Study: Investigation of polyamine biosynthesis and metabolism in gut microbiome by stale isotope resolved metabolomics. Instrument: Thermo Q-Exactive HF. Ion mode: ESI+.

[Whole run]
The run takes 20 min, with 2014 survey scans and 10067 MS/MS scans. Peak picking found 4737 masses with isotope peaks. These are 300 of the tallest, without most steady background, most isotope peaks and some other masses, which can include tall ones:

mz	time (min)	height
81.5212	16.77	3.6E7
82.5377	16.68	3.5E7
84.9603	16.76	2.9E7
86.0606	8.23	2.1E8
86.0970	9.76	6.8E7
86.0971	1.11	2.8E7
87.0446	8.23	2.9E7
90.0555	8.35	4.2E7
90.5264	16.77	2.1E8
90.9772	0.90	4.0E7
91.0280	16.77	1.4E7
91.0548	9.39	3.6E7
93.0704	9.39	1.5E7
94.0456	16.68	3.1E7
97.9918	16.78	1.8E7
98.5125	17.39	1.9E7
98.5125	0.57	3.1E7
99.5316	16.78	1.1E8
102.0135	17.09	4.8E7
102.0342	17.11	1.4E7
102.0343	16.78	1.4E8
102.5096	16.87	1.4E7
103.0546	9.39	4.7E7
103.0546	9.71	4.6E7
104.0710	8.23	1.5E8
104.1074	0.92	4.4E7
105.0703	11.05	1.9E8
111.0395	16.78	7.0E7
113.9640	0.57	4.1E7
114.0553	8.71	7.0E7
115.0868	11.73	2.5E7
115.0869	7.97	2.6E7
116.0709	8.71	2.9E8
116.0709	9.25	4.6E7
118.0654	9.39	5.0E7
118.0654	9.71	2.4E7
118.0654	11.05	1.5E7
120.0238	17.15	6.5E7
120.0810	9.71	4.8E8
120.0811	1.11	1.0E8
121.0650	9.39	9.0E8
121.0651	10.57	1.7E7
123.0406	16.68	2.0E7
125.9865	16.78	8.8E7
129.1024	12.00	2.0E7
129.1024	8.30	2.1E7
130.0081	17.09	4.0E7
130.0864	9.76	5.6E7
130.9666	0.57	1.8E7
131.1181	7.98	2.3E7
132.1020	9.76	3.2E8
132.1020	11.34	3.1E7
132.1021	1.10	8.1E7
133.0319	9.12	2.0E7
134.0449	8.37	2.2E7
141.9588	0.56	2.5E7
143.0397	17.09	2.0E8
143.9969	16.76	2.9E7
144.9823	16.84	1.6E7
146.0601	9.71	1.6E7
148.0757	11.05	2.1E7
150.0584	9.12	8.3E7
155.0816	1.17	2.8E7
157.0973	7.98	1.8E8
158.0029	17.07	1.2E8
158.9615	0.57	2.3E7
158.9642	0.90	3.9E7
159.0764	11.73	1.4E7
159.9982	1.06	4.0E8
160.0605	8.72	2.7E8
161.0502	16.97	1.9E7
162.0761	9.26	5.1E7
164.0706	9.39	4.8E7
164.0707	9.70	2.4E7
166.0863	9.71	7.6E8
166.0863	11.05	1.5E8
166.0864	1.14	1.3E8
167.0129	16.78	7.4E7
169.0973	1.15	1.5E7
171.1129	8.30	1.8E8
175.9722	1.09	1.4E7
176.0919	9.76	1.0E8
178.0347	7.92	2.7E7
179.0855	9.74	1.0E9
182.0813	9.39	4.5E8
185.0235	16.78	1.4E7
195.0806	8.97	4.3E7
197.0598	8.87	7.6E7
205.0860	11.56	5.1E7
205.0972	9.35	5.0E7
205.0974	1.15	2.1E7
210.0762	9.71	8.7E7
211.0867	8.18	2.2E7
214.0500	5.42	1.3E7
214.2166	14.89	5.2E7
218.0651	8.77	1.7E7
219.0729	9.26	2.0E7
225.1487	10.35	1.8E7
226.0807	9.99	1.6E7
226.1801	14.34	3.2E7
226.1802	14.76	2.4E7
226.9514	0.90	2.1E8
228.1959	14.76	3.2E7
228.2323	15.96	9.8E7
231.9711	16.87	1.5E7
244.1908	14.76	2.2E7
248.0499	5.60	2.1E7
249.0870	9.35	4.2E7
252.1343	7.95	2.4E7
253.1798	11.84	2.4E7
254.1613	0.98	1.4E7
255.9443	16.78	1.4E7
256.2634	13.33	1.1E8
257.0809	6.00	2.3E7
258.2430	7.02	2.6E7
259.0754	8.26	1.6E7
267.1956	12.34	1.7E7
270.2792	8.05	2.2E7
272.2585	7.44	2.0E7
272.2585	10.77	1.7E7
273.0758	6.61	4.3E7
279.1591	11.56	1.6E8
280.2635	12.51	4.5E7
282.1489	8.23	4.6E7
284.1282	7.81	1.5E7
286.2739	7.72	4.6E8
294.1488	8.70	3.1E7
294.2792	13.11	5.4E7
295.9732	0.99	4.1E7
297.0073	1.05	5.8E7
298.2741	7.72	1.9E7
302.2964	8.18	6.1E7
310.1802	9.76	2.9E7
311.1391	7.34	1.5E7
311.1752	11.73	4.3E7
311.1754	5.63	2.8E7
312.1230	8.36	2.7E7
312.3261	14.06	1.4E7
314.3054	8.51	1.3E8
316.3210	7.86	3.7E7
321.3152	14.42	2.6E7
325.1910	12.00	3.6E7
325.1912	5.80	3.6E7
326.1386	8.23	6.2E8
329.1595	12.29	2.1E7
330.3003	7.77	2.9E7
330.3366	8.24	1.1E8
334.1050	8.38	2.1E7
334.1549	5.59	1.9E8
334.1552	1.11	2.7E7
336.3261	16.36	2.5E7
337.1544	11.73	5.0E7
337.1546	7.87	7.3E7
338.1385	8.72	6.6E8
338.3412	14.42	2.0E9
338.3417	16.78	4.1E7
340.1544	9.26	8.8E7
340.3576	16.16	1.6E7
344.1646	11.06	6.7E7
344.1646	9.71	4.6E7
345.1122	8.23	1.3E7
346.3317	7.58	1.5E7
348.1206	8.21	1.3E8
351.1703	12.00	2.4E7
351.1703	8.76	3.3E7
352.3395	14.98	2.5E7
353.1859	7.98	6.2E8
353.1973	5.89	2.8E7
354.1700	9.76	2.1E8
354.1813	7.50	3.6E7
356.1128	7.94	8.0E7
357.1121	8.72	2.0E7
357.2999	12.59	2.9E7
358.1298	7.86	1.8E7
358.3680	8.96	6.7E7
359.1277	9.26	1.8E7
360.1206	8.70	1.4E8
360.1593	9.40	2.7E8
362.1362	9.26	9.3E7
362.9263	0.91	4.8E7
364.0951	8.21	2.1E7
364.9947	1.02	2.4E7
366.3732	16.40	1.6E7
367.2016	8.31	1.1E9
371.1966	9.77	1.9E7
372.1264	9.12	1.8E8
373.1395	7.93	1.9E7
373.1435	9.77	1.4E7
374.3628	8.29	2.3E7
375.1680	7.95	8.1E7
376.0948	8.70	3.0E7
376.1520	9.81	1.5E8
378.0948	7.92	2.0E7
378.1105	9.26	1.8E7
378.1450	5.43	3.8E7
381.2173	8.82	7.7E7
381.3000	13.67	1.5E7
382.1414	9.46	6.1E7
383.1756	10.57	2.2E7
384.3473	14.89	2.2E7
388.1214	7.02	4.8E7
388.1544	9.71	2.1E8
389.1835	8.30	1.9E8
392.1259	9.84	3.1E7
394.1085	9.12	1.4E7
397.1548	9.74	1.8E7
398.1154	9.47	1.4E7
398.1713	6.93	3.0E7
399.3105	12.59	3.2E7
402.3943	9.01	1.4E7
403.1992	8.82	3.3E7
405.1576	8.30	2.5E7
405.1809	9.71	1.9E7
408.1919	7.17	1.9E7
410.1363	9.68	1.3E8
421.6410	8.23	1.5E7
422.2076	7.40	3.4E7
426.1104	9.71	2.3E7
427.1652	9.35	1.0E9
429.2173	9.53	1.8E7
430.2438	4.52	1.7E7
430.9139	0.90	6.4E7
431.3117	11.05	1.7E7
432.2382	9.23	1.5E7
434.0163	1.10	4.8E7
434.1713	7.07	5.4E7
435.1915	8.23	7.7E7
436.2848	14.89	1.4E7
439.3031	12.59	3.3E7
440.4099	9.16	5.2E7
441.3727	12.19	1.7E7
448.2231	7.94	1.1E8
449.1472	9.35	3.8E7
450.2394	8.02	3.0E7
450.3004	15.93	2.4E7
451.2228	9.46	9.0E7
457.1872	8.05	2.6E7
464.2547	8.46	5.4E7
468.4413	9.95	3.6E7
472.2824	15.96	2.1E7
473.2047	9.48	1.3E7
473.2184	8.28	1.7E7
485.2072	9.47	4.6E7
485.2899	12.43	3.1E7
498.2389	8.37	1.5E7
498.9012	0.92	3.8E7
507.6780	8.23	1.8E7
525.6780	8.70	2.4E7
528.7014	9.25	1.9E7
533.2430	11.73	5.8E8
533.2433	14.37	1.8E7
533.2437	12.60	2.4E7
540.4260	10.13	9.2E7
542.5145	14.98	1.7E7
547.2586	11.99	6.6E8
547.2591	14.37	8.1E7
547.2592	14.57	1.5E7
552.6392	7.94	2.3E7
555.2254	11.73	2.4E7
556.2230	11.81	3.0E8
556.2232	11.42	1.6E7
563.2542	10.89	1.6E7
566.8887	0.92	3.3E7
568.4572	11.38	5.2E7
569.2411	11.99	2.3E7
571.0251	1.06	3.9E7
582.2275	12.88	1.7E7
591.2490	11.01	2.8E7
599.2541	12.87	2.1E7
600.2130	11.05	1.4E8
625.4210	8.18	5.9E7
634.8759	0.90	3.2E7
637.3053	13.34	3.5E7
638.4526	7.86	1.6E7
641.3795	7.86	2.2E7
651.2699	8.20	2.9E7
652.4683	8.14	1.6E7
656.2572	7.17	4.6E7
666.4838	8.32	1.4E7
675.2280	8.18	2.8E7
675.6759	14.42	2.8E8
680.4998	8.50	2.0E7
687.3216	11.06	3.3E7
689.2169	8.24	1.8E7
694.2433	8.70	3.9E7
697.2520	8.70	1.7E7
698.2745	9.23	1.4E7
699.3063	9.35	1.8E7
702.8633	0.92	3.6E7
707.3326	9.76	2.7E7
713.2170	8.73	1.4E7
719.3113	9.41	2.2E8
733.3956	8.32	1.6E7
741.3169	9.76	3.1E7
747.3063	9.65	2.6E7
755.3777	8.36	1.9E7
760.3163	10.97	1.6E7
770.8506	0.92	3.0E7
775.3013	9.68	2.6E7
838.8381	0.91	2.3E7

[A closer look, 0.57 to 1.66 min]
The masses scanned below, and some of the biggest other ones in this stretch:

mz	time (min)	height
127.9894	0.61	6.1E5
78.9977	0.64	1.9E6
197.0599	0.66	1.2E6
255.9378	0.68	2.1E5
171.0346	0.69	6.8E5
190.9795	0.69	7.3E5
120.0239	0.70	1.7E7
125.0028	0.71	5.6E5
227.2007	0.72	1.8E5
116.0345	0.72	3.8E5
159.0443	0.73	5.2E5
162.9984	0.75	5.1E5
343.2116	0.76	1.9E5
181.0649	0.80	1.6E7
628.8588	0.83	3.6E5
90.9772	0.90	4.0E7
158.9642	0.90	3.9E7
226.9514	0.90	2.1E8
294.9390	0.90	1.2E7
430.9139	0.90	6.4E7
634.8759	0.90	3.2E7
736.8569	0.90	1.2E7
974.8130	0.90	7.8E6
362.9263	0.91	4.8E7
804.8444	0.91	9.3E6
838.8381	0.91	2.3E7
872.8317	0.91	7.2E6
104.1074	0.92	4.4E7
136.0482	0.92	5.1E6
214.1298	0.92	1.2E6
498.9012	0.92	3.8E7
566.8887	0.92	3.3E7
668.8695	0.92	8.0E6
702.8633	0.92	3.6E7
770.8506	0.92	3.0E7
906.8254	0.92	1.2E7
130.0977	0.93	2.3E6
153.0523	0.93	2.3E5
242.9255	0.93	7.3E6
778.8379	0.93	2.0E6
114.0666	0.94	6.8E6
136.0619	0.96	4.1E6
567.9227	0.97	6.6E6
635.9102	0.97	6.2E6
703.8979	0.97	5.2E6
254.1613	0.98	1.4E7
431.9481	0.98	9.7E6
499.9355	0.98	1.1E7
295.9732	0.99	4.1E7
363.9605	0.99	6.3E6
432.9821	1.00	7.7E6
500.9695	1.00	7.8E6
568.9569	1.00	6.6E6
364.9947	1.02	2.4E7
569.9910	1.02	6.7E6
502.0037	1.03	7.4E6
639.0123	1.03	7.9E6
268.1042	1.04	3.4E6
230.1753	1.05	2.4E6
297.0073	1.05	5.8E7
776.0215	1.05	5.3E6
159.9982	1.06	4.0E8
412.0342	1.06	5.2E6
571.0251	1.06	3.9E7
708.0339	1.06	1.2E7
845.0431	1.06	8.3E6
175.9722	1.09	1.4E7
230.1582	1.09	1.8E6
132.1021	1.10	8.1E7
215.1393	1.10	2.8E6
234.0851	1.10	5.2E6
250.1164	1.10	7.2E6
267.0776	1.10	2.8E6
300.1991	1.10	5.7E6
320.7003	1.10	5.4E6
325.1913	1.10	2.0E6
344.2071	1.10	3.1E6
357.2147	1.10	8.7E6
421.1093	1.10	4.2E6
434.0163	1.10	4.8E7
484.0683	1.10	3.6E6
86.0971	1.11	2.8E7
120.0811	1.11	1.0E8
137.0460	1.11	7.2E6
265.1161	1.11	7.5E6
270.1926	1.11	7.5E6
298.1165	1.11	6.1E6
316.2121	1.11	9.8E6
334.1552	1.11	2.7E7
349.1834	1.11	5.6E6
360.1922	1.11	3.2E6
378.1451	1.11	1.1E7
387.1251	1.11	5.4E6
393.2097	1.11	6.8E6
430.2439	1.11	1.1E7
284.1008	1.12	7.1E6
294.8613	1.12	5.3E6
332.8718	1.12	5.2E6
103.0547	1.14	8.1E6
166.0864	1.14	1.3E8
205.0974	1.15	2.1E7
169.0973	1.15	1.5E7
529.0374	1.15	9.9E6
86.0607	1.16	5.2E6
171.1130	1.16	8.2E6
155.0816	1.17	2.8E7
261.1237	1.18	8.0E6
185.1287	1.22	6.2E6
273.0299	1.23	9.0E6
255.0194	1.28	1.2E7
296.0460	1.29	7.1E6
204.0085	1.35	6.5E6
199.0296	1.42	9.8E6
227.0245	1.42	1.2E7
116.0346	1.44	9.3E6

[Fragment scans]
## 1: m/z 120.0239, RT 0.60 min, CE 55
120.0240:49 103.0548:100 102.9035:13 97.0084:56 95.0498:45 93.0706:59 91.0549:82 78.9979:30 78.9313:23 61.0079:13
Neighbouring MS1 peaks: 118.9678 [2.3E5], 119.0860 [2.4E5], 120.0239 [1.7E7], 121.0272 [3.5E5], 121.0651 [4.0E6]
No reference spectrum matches. Formula: undetermined.

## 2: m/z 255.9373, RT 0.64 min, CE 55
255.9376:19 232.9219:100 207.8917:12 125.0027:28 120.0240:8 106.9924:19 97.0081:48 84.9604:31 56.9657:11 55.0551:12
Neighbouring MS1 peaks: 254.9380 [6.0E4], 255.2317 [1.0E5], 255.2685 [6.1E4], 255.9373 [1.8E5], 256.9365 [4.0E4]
Reads as inorganic or metal-containing ion. Estimated probability 0.80.

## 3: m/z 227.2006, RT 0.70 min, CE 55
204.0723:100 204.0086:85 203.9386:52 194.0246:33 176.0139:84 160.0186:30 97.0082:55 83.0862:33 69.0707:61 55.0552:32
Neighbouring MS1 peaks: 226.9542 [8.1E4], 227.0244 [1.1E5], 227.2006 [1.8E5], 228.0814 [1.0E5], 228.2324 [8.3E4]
Ion formula probably C14H27O2+. Another ion of the same compound would help confirm this. Much of the strong signal is not assigned to this ion. The spectrum may be mixed.

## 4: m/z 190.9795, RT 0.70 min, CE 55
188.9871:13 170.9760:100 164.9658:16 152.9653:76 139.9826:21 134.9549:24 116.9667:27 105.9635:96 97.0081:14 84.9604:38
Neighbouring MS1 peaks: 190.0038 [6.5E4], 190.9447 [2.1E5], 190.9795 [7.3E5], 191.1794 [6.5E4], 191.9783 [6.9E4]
Reads as inorganic or metal-containing ion. Estimated probability 0.80.

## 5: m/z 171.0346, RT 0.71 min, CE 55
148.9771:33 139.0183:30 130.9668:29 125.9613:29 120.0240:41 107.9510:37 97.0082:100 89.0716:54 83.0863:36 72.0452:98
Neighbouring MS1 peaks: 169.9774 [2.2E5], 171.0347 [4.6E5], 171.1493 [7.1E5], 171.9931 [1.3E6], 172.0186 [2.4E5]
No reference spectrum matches. Formula: undetermined. The spectrum may be mixed.

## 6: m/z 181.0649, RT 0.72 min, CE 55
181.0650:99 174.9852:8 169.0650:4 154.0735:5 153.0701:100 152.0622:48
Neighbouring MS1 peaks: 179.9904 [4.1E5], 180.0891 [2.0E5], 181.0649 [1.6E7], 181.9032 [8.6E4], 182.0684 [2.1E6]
The ion is C13H9O+. Estimated probability 1.00.
Peak assignments: 152.0622 = C12H8+•; 153.0701 = C12H9+ (CO lost); 181.0650 = C13H9O+ precursor

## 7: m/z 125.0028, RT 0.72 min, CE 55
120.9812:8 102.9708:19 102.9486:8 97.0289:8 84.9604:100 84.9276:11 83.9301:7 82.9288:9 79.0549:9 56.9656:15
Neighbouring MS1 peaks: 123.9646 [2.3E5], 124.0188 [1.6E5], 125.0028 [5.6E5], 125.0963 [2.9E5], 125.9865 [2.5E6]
Reads as inorganic or metal-containing ion. Estimated probability 0.80.

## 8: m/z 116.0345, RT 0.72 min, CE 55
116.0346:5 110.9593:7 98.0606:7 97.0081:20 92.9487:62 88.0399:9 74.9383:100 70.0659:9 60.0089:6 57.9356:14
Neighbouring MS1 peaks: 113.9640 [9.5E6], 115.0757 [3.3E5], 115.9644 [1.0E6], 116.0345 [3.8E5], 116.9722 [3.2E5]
Ion formula probably C4H6NO3+. The call may need more than this one scan. Much of the strong signal is not assigned to this ion. The spectrum may be mixed.

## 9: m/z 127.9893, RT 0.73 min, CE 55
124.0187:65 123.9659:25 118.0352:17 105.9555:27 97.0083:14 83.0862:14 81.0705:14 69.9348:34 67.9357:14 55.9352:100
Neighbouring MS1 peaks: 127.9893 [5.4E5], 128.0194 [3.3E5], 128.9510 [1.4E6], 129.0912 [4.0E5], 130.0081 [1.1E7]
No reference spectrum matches. Formula: undetermined. The spectrum may be mixed.

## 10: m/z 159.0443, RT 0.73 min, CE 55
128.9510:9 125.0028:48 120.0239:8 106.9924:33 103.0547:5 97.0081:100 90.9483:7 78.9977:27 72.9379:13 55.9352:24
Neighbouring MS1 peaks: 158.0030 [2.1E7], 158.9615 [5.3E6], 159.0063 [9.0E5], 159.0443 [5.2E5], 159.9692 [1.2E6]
Ion formula probably C10H7O2+. The call may need more than this one scan. The spectrum may be mixed.

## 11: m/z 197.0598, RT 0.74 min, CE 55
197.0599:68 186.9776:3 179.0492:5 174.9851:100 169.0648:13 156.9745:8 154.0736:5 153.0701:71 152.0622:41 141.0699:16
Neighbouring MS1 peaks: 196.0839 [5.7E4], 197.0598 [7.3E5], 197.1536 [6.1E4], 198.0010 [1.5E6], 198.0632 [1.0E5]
Ion C13H9O2+, likely [M+H]+ of C13H8O2; structure open. Estimated probability 0.85.
Peak assignments: 141.0699 = C11H9+ (C2O2 lost); 152.0622 = C12H8+•; 153.0701 = C12H9+ (CO2 lost); 169.0648 = C12H9O+ (CO lost); 179.0492 = C13H7O+ (H2O lost); 197.0599 = C13H9O2+ precursor
Candidates for C13H8O2 [M+H]+, with the chance of each: 0.32 6H-benzo[c]chromen-6-one, O=c1oc2ccccc2c2ccccc12; 0.05 3-methylideneazuleno[4,5-b]furan-2-one, C=c1c(=O)oc2c1cccc1cccc12; 0.63 not listed

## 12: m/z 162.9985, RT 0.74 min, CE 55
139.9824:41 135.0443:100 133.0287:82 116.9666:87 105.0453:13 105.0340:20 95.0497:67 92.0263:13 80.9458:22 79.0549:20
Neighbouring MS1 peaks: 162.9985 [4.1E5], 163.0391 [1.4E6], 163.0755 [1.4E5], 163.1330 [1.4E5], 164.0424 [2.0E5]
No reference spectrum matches. Formula: undetermined. The spectrum may be mixed.

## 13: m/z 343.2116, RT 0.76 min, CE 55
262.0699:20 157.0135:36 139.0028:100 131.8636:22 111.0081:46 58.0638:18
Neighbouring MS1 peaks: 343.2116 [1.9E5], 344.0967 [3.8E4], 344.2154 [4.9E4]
Ion C18H31O6+, likely [M+H]+ of C18H30O6; structure open. Estimated probability 0.86.
Peak assignments: 111.0081 = C5H3O3+; 157.0135 = C6H5O5+ (C12H26O lost)
Candidates, with the chance of each: 0.18 tributyl (Z)-prop-1-ene-1,2,3-tricarboxylate, CCCCOC(=O)C=C(CC(=O)OCCCC)C(=O)OCCCC as [M+H]+; 0.06 Tributyl citrate, CCCCOC(=O)CC(O)(CC(=O)OCCCC)C(=O)OCCCC as [M+H-H2O]+; 0.03 tributyl cyclopropane-1,2,3-tricarboxylate, CCCCOC(=O)C1C(C(=O)OCCCC)C1C(=O)OCCCC as [M+H]+; 0.73 not listed

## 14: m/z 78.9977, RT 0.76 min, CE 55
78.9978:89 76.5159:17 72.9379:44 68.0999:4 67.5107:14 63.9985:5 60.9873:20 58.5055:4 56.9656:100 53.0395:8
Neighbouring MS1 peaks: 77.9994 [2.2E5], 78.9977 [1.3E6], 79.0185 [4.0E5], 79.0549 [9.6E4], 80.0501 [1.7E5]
Reads as inorganic or metal-containing ion. Estimated probability 0.80.

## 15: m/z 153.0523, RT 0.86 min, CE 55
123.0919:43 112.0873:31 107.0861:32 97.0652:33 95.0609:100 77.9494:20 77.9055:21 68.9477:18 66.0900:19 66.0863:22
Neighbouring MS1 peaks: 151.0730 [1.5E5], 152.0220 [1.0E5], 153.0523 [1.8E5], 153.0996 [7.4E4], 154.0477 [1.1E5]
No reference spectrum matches. Formula: undetermined. Small ions: 97.0652 C6H9O+, 95.0609 C5H7N2+.

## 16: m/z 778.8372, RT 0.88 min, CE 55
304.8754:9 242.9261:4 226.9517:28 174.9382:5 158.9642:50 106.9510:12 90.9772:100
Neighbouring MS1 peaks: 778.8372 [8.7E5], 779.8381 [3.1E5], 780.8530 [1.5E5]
Reads as salt cluster ion (C10H15O21Na10K2+). Estimated probability 0.68.

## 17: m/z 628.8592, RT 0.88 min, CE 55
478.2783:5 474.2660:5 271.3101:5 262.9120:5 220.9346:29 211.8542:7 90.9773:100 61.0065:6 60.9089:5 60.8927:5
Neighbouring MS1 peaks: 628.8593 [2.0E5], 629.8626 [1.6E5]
Reads as inorganic or metal-containing ion. Estimated probability 0.65.

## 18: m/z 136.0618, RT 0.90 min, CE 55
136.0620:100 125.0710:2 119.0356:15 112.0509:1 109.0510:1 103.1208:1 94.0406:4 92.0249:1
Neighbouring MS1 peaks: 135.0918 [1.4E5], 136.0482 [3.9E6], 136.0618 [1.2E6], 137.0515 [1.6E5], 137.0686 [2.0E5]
The ion is C5H6N5+. Estimated probability 1.00.
Peak assignments: 92.0249 = C4H2N3+ (CH4N2 lost); 94.0406 = C4H4N3+ (CH2N2 lost); 109.0510 = C4H5N4+ (HCN lost); 119.0356 = C5H3N4+ (NH3 lost); 136.0620 = C5H6N5+ precursor

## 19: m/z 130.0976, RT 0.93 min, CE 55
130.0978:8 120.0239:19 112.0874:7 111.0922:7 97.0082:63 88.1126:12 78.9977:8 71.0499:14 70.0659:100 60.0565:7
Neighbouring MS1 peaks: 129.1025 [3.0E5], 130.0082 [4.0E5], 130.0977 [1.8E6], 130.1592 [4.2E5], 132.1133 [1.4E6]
The ion is C5H12N3O+. Estimated probability 0.94.
Peak assignments: 70.0659 = C4H8N+ (CH4N2O lost); 71.0499 = C4H7O+ (CH5N3 lost); 112.0874 = C5H10N3+ (H2O lost); 130.0978 = C5H12N3O+ precursor
Candidates, with the chance of each: 0.16 4-guanidinobutanal, N=C(N)NCCCC=O as [M+H]+; 0.03 1-(diaminomethylidene)pyrrolidin-1-ium-2-ol, NC(N)=[N+]1CCCC1O as [M+H]+; 0.81 not listed

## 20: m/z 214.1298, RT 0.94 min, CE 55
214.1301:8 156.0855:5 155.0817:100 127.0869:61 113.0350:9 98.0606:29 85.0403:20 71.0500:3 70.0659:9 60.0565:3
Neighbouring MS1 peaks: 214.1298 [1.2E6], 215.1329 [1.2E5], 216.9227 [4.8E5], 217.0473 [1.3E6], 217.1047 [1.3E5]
Ion C8H16N5O2+, likely [M+H]+ of C8H15N5O2; structure open. Estimated probability 1.00. Likely class: Carboxylic acids and derivatives.
Peak assignments: 70.0659 = C4H8N+ (C4H8N4O2 lost); 85.0403 = C3H5N2O+ (C5H11N3O lost); 98.0606 = C5H8NO+ (C3H8N4O lost); 113.0350 = C4H5N2O2+ (C4H11N3 lost); 127.0869 = C6H11N2O+ (C2H5N3O lost); 155.0817 = C7H11N2O2+ (CH5N3 lost); 214.1301 = C8H16N5O2+ precursor
Candidates for C8H15N5O2 [M+H]+, with the chance of each: 0.46 2-[3-[(2S)-3,6-dioxopiperazin-2-yl]propyl]guanidine, NC(N)=NCCCC1NC(=O)CNC1=O; 0.54 not listed

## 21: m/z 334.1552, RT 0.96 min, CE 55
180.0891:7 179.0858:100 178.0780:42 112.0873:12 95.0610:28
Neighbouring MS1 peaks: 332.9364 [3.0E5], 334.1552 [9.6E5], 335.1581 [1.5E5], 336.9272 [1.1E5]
Ion C20H20N3O2+, likely [M+H]+ of C20H19N3O2; structure open. Estimated probability 0.99. Likely class: Fluorenes.
Peak assignments: 95.0610 = C5H7N2+; 112.0873 = C5H10N3+; 178.0780 = C14H10+•; 179.0858 = C14H11+ (C6H9N3O2 lost)

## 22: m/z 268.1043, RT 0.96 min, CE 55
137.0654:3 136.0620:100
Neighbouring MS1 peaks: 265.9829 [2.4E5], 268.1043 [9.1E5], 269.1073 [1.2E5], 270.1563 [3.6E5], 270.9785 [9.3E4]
[M+H]+ of C10H13N5O4: Adenosine, Nc1ncnc2c1ncn2C1OC(CO)C(O)C1O. Estimated probability 0.91. Likely class: Purine nucleosides.
Peak assignments: 136.0620 = C5H6N5+ protonated adenine
Candidates for C10H13N5O4 [M+H]+, with the chance of each: 0.91 Adenosine, Nc1ncnc2c1ncn2C1OC(CO)C(O)C1O; 0.09 not listed

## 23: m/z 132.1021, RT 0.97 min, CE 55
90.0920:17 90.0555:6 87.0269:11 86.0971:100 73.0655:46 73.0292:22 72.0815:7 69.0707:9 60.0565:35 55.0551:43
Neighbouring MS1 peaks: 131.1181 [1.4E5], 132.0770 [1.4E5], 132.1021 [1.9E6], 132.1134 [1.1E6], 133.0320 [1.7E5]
Ion C6H14NO2+, likely [M+H]+ of C6H13NO2; structure open. Estimated probability 0.91. Likely class: Carboxylic acids and derivatives.
Peak assignments: 55.0551 = C4H7+ (C2H7NO2 lost); 69.0707 = C5H9+ (CH5NO2 lost); 72.0815 = C4H10N+ (C2H4O2 lost); 73.0292 = C3H5O2+ (C3H9N lost); 73.0655 = C4H9O+ (C2H5NO lost); 86.0971 = C5H12N+ (CH2O2 lost); 90.0555 = C3H8NO2+ (C3H6 lost); 90.0920 = C4H12NO+ (C2H2O lost)
Candidates for C6H13NO2 [M+H]+, with the chance of each: 0.31 Leucine, CC(C)CC(N)C(=O)O; 0.03 Isoleucine, CCC(C)C(N)C(=O)O; 0.66 not listed

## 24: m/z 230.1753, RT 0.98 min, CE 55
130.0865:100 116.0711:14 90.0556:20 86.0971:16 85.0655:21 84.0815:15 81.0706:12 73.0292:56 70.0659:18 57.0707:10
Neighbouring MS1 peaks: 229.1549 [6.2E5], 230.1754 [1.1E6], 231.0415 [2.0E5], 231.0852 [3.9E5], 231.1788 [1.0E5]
The ion is C12H24NO3+. Estimated probability 1.00.
Peak assignments: 57.0707 = C4H9+ (C8H15NO3 lost); 70.0659 = C4H8N+ (C8H16O3 lost); 73.0292 = C3H5O2+ (C9H19NO lost); 81.0706 = C6H9+ (C6H15NO3 lost); 84.0815 = C5H10N+ (C7H14O3 lost); 85.0655 = C5H9O+ (C7H15NO2 lost); 86.0971 = C5H12N+ (C7H12O3 lost); 90.0556 = C3H8NO2+ (C9H16O lost); 116.0711 = C5H10NO2+ (C7H14O lost); 130.0865 = C6H12NO2+ (C6H12O lost)

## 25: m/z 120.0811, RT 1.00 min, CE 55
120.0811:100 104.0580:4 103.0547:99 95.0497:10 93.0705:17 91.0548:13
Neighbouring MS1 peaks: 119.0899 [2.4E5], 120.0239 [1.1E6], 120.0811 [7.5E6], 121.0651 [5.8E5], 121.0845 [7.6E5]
The ion is C8H10N+. May be an in-source fragment. Estimated probability 1.00.
Peak assignments: 91.0548 = C7H7+ (CH3N lost); 93.0705 = C7H9+ (HCN lost); 103.0547 = C8H7+ (NH3 lost); 120.0811 = C8H10N+ precursor

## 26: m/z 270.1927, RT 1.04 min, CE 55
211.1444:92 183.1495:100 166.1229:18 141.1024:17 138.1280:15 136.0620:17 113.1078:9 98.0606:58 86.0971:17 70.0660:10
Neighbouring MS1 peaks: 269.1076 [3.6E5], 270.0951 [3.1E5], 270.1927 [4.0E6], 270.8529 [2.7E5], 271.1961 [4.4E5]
Ion C12H24N5O2+, likely [M+H]+ of C12H23N5O2; structure open. Estimated probability 0.97. Likely class: Carboxylic acids and derivatives.
Peak assignments: 70.0660 = C4H8N+; 86.0971 = C5H12N+ (C7H12N4O2 lost); 98.0606 = C5H8NO+ (C7H16N4O lost); 113.1078 = C6H13N2+ (C6H11N3O2 lost); 136.0620 = C5H6N5+; 138.1280 = C9H16N+ (C3H8N4O2 lost); 141.1024 = C7H13N2O+ (C5H11N3O lost); 166.1229 = C10H16NO+ (C2H8N4O lost); 183.1495 = C10H19N2O+ (C2H5N3O lost); 211.1444 = C11H19N2O2+ (CH5N3 lost)
Candidates for C12H23N5O2 [M+H]+, with the chance of each: 0.44 cyclo(L-Leu-Arg), CC(C)CC1NC(=O)C(CCCNC(=N)N)NC1=O; 0.07 CCC(C)C1NC(=O)C(CCCNC(=N)N)NC1=O (in silico); 0.49 not listed

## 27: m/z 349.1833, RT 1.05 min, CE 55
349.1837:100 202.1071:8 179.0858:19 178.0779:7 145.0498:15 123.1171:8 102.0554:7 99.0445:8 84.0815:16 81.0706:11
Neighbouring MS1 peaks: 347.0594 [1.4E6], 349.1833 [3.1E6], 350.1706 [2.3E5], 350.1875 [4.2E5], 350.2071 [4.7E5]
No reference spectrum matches. Formula: undetermined. Small ions: 123.1171 C9H15+, 102.0554 C4H8NO2+, 99.0445 C5H7O2+, 84.0815 C5H10N+, 81.0706 C6H9+.

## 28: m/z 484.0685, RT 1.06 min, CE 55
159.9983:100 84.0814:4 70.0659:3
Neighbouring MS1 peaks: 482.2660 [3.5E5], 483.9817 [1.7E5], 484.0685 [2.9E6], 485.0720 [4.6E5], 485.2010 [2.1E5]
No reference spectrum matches. Formula: undetermined.

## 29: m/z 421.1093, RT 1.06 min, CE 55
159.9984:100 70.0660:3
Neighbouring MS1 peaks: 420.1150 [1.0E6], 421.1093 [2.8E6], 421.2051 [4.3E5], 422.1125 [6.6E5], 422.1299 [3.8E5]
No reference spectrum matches. Formula candidates: C16H25N2O7S2+ 0.10.

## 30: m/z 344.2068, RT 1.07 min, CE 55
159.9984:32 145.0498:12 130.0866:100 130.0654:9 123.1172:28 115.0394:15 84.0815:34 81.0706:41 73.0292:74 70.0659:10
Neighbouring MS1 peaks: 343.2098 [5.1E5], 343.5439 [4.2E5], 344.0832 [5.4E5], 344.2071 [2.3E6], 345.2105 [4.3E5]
The ion is C17H30NO6+. Estimated probability 0.97.
Peak assignments: 70.0659 = C4H8N+; 73.0292 = C3H5O2+; 81.0706 = C6H9+; 84.0815 = C5H10N+; 115.0394 = C5H7O3+; 123.1172 = C9H15+; 130.0654 = C9H8N+; 130.0866 = C6H12NO2+; 145.0498 = C6H9O4+ (C11H21NO2 lost)

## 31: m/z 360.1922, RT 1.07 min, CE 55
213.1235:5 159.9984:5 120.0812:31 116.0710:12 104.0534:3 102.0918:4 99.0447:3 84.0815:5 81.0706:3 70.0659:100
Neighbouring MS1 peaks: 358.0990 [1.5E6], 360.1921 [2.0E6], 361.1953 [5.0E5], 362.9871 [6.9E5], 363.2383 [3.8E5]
Ion C19H26N3O4+, likely [M+H]+ of C19H25N3O4; structure open. Estimated probability 0.98. Likely class: Polypeptides.
Peak assignments: 70.0659 = C4H8N+; 84.0815 = C5H10N+; 102.0918 = C5H12NO+; 116.0710 = C5H10NO2+; 120.0812 = C8H10N+; 213.1235 = C10H17N2O3+ (C9H9NO lost)
Candidates for C19H25N3O4 [M+H]+, with the chance of each: 0.30 Phe-Pro-Pro, NC(Cc1ccccc1)C(=O)N1CCCC1C(=O)N1CCCC1C(=O)O; 0.70 not listed

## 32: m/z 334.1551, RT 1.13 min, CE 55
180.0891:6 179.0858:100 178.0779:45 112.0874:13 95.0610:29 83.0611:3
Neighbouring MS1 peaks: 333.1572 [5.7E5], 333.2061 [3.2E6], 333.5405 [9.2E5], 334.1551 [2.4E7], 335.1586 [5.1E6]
Ion C20H20N3O2+, likely [M+H]+ of C20H19N3O2; structure open. Estimated probability 0.99. Likely class: Fluorenes.
Peak assignments: 95.0610 = C5H7N2+; 112.0874 = C5H10N3+; 178.0779 = C14H10+•; 179.0858 = C14H11+ (C6H9N3O2 lost)

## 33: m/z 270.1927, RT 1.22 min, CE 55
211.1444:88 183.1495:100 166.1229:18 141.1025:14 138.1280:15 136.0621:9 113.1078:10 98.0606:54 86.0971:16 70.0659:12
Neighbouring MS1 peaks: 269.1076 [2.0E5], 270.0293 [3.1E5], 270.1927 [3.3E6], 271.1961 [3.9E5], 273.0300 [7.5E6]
Ion C12H24N5O2+, likely [M+H]+ of C12H23N5O2; structure open. Estimated probability 0.96. Likely class: Carboxylic acids and derivatives.
Peak assignments: 70.0659 = C4H8N+; 86.0971 = C5H12N+ (C7H12N4O2 lost); 98.0606 = C5H8NO+ (C7H16N4O lost); 113.1078 = C6H13N2+ (C6H11N3O2 lost); 136.0621 = C5H6N5+; 138.1280 = C9H16N+ (C3H8N4O2 lost); 141.1025 = C7H13N2O+ (C5H11N3O lost); 166.1229 = C10H16NO+ (C2H8N4O lost); 183.1495 = C10H19N2O+ (C2H5N3O lost); 211.1444 = C11H19N2O2+ (CH5N3 lost)
Candidates for C12H23N5O2 [M+H]+, with the chance of each: 0.44 cyclo(L-Leu-Arg), CC(C)CC1NC(=O)C(CCCNC(=N)N)NC1=O; 0.07 CCC(C)C1NC(=O)C(CCCNC(=N)N)NC1=O (in silico); 0.49 not listed

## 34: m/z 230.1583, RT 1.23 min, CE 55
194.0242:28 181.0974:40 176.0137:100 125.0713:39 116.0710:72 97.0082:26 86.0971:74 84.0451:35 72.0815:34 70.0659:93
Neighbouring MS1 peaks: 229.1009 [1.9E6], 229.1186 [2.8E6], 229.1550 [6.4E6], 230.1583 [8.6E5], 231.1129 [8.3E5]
The ion is C11H21N2O3+. Estimated probability 0.90. Likely class: Carboxylic acids and derivatives. The selected precursor is its M+1 isotope peak. The spectrum may be mixed.

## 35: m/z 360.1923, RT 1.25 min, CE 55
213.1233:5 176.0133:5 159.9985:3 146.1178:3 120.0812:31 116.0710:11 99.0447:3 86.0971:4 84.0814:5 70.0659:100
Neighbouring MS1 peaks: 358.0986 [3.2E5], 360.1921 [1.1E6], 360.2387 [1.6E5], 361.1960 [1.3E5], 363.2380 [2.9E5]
Ion C19H26N3O4+, likely [M+H]+ of C19H25N3O4; structure open. Estimated probability 0.97. Likely class: Polypeptides.
Peak assignments: 70.0659 = C4H8N+; 84.0814 = C5H10N+; 86.0971 = C5H12N+; 116.0710 = C5H10NO2+; 120.0812 = C8H10N+
Candidates for C19H25N3O4 [M+H]+, with the chance of each: 0.30 Phe-Pro-Pro, NC(Cc1ccccc1)C(=O)N1CCCC1C(=O)N1CCCC1C(=O)O; 0.70 not listed

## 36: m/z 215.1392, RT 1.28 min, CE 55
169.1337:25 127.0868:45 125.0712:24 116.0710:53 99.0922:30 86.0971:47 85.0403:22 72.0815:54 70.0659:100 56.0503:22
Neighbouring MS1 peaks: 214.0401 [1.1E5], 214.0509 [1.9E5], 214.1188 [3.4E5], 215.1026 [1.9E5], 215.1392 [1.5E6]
Ion C10H19N2O3+, likely [M+H]+ of C10H18N2O3; structure open. Estimated probability 0.89. Likely class: Carboxylic acids and derivatives.
Peak assignments: 56.0503 = C3H6N+ (C7H13NO3 lost); 70.0659 = C4H8N+ (C6H11NO3 lost); 72.0815 = C4H10N+ (C6H9NO3 lost); 85.0403 = C3H5N2O+ (C7H14O2 lost); 86.0971 = C5H12N+ (C5H7NO3 lost); 99.0922 = C5H11N2+ (C5H8O3 lost); 116.0710 = C5H10NO2+ (C5H9NO lost); 125.0712 = C6H9N2O+ (C4H10O2 lost); 127.0868 = C6H11N2O+ (C4H8O2 lost); 169.1337 = C9H17N2O+ (CH2O2 lost)

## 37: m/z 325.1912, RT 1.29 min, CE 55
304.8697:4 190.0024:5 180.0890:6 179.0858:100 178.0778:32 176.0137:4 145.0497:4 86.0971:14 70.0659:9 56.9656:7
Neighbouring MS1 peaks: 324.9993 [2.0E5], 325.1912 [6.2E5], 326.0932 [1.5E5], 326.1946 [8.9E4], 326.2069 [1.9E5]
The ion is C20H25N2O2+. Estimated probability 1.00. Likely class: Fluorenes.
Peak assignments: 70.0659 = C4H8N+; 86.0971 = C5H12N+; 178.0778 = C14H10+•; 179.0858 = C14H11+ (C6H14N2O2 lost)

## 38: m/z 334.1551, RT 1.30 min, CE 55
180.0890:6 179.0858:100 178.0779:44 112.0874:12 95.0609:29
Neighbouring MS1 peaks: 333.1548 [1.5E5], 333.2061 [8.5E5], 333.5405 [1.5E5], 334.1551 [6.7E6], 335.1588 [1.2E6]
Ion C20H20N3O2+, likely [M+H]+ of C20H19N3O2; structure open. Estimated probability 0.99. Likely class: Fluorenes.
Peak assignments: 95.0609 = C5H7N2+; 112.0874 = C5H10N3+; 178.0779 = C14H10+•; 179.0858 = C14H11+ (C6H9N3O2 lost)

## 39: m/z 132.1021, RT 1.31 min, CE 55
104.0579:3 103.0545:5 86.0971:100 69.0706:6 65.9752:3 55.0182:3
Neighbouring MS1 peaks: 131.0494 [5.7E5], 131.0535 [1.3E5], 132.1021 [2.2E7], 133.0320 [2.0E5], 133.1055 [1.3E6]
Ion C6H14NO2+, likely [M+H]+ of C6H13NO2; structure open. Estimated probability 0.92. Likely class: Carboxylic acids and derivatives.
Peak assignments: 69.0706 = C5H9+ (CH5NO2 lost); 86.0971 = C5H12N+ (CH2O2 lost)
Candidates for C6H13NO2 [M+H]+, with the chance of each: 0.30 Leucine, CC(C)CC(N)C(=O)O; 0.05 Isoleucine, CCC(C)C(N)C(=O)O; 0.65 not listed

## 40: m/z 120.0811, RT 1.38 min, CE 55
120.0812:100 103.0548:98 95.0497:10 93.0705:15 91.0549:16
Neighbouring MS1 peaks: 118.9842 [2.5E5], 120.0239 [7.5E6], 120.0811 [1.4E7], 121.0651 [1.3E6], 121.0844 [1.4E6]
The ion is C8H10N+. May be an in-source fragment. Estimated probability 1.00.
Peak assignments: 91.0549 = C7H7+ (CH3N lost); 93.0705 = C7H9+ (HCN lost); 103.0548 = C8H7+ (NH3 lost); 120.0812 = C8H10N+ precursor

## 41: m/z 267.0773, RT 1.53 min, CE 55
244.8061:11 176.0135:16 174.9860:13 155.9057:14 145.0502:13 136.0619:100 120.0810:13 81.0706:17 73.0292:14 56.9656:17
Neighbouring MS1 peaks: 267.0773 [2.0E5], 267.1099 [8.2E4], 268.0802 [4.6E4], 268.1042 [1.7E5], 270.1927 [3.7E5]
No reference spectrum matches. Formula: undetermined. Mass differences fit C3H9NO2 to 176.0135. Small ions: 81.0706 C6H9+, 73.0292 C3H5O2+.

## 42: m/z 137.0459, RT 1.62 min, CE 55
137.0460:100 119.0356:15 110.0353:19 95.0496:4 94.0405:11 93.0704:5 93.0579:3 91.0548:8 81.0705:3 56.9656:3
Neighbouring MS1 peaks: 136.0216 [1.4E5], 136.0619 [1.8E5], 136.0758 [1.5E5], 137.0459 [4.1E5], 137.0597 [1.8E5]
Tentatively Hypoxanthine, Oc1ncnc2nc[nH]c12 (C5H4N4O, [M+H]+). Estimated probability 0.58. The spectrum may be mixed.
Peak assignments: 94.0405 = C4H4N3+ (HNCO lost); 110.0353 = C4H4N3O+ (HCN lost); 119.0356 = C5H3N4+ (H2O lost); 137.0460 = C5H5N4O+ precursor
Candidates for C5H4N4O [M+H]+, with the chance of each: 0.58 Hypoxanthine, Oc1ncnc2nc[nH]c12; 0.42 not listed

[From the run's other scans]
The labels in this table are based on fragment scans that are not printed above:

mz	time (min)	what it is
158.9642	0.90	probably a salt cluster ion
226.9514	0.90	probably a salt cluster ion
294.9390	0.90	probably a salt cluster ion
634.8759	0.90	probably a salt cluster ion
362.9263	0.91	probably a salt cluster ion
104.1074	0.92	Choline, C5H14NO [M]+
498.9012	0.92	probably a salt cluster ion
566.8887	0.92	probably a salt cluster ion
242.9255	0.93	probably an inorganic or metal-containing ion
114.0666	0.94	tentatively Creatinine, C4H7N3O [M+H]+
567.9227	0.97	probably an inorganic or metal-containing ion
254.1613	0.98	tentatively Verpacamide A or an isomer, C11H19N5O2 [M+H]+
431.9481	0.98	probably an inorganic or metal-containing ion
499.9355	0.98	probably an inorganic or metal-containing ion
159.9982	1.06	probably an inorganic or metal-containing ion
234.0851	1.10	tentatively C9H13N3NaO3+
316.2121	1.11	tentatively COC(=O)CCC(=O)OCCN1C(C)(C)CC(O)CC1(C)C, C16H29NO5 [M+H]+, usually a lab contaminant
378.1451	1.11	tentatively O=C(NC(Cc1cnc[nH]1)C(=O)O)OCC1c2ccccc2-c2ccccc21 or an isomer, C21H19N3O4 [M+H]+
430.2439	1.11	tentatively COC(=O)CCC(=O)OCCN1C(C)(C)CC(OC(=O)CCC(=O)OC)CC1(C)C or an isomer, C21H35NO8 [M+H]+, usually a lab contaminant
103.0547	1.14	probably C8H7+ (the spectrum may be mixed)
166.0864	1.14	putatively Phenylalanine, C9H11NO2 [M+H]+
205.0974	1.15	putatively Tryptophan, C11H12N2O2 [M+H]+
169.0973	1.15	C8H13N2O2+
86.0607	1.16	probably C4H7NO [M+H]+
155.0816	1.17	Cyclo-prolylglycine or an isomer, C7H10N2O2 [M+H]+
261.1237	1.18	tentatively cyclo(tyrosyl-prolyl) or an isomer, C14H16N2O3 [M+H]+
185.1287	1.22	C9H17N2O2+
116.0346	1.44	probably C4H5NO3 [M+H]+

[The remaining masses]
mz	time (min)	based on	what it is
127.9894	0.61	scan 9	no label
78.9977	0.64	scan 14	probably an inorganic or metal-containing ion
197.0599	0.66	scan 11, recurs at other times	probably C13H8O2 [M+H]+ (perhaps background, or a peak's tail)
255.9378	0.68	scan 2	probably an inorganic or metal-containing ion
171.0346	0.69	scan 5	no label
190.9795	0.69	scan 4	probably an inorganic or metal-containing ion
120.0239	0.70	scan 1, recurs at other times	no label (perhaps background, or a peak's tail)
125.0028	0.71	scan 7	probably an inorganic or metal-containing ion
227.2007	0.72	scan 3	tentatively C14H27O2+ (the spectrum may be mixed)
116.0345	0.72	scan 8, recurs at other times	tentatively C4H6NO3+ (the spectrum may be mixed) (perhaps background, or a peak's tail)
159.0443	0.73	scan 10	tentatively C10H7O2+ (the spectrum may be mixed)
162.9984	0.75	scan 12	no label
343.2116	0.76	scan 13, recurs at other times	probably C18H30O6 [M+H]+ (perhaps background, or a peak's tail)
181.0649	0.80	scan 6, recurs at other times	C13H9O+ (perhaps background, or a peak's tail)
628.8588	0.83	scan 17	probably an inorganic or metal-containing ion
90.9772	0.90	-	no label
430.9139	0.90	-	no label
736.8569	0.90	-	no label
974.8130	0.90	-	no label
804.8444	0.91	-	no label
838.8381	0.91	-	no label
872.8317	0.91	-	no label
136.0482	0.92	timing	probably [M+Na]+ of the molecule that gives 114.0666 (tentatively Creatinine)
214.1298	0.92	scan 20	probably C8H15N5O2 [M+H]+
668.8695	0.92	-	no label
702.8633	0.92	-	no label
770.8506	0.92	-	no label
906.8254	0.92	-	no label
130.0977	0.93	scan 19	C5H12N3O+
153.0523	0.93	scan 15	no label
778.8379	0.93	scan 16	probably a salt cluster ion
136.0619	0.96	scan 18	C5H6N5+
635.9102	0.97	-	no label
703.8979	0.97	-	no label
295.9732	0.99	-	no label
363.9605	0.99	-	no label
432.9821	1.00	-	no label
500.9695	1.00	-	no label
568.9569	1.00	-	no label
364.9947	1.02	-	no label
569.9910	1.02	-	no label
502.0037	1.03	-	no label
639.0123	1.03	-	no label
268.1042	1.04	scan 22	Adenosine, C10H13N5O4 [M+H]+
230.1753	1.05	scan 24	C12H24NO3+
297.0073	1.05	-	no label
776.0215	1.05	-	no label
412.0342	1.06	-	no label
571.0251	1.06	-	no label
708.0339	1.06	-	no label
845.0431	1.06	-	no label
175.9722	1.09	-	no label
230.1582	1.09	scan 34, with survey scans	probably an isotope peak of 229.1549
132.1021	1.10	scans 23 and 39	probably C6H13NO2 [M+H]+
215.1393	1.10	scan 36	probably C10H18N2O3 [M+H]+
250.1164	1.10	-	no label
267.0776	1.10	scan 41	no label
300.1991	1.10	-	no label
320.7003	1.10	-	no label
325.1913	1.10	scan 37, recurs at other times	C20H25N2O2+ (perhaps background, or a peak's tail)
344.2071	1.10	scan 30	C17H30NO6+
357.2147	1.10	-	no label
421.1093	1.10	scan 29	no label
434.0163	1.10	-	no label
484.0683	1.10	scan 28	no label
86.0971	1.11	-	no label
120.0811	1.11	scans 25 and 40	C8H10N+
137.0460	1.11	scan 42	tentatively Hypoxanthine, C5H4N4O [M+H]+ (the spectrum may be mixed)
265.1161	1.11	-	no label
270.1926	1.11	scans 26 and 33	probably C12H23N5O2 [M+H]+
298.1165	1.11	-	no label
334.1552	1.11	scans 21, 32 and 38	probably C20H19N3O2 [M+H]+
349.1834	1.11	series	probably a PEG-type polymer or detergent, one of a series with steps of C2H4O
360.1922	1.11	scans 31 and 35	probably C19H25N3O4 [M+H]+
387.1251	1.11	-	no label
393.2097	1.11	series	probably a PEG-type polymer or detergent, one of a series with steps of C2H4O
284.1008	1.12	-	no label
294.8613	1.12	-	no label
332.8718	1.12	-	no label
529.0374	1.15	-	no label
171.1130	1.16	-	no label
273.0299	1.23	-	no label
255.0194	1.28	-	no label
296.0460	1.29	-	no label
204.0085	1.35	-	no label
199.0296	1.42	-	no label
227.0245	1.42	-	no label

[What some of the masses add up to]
- At 0.94 min, 2 masses probably come from one molecule, tentatively Creatinine (C4H7N3O): 114.0666 [M+H]+ and 136.0482 [M+Na]+.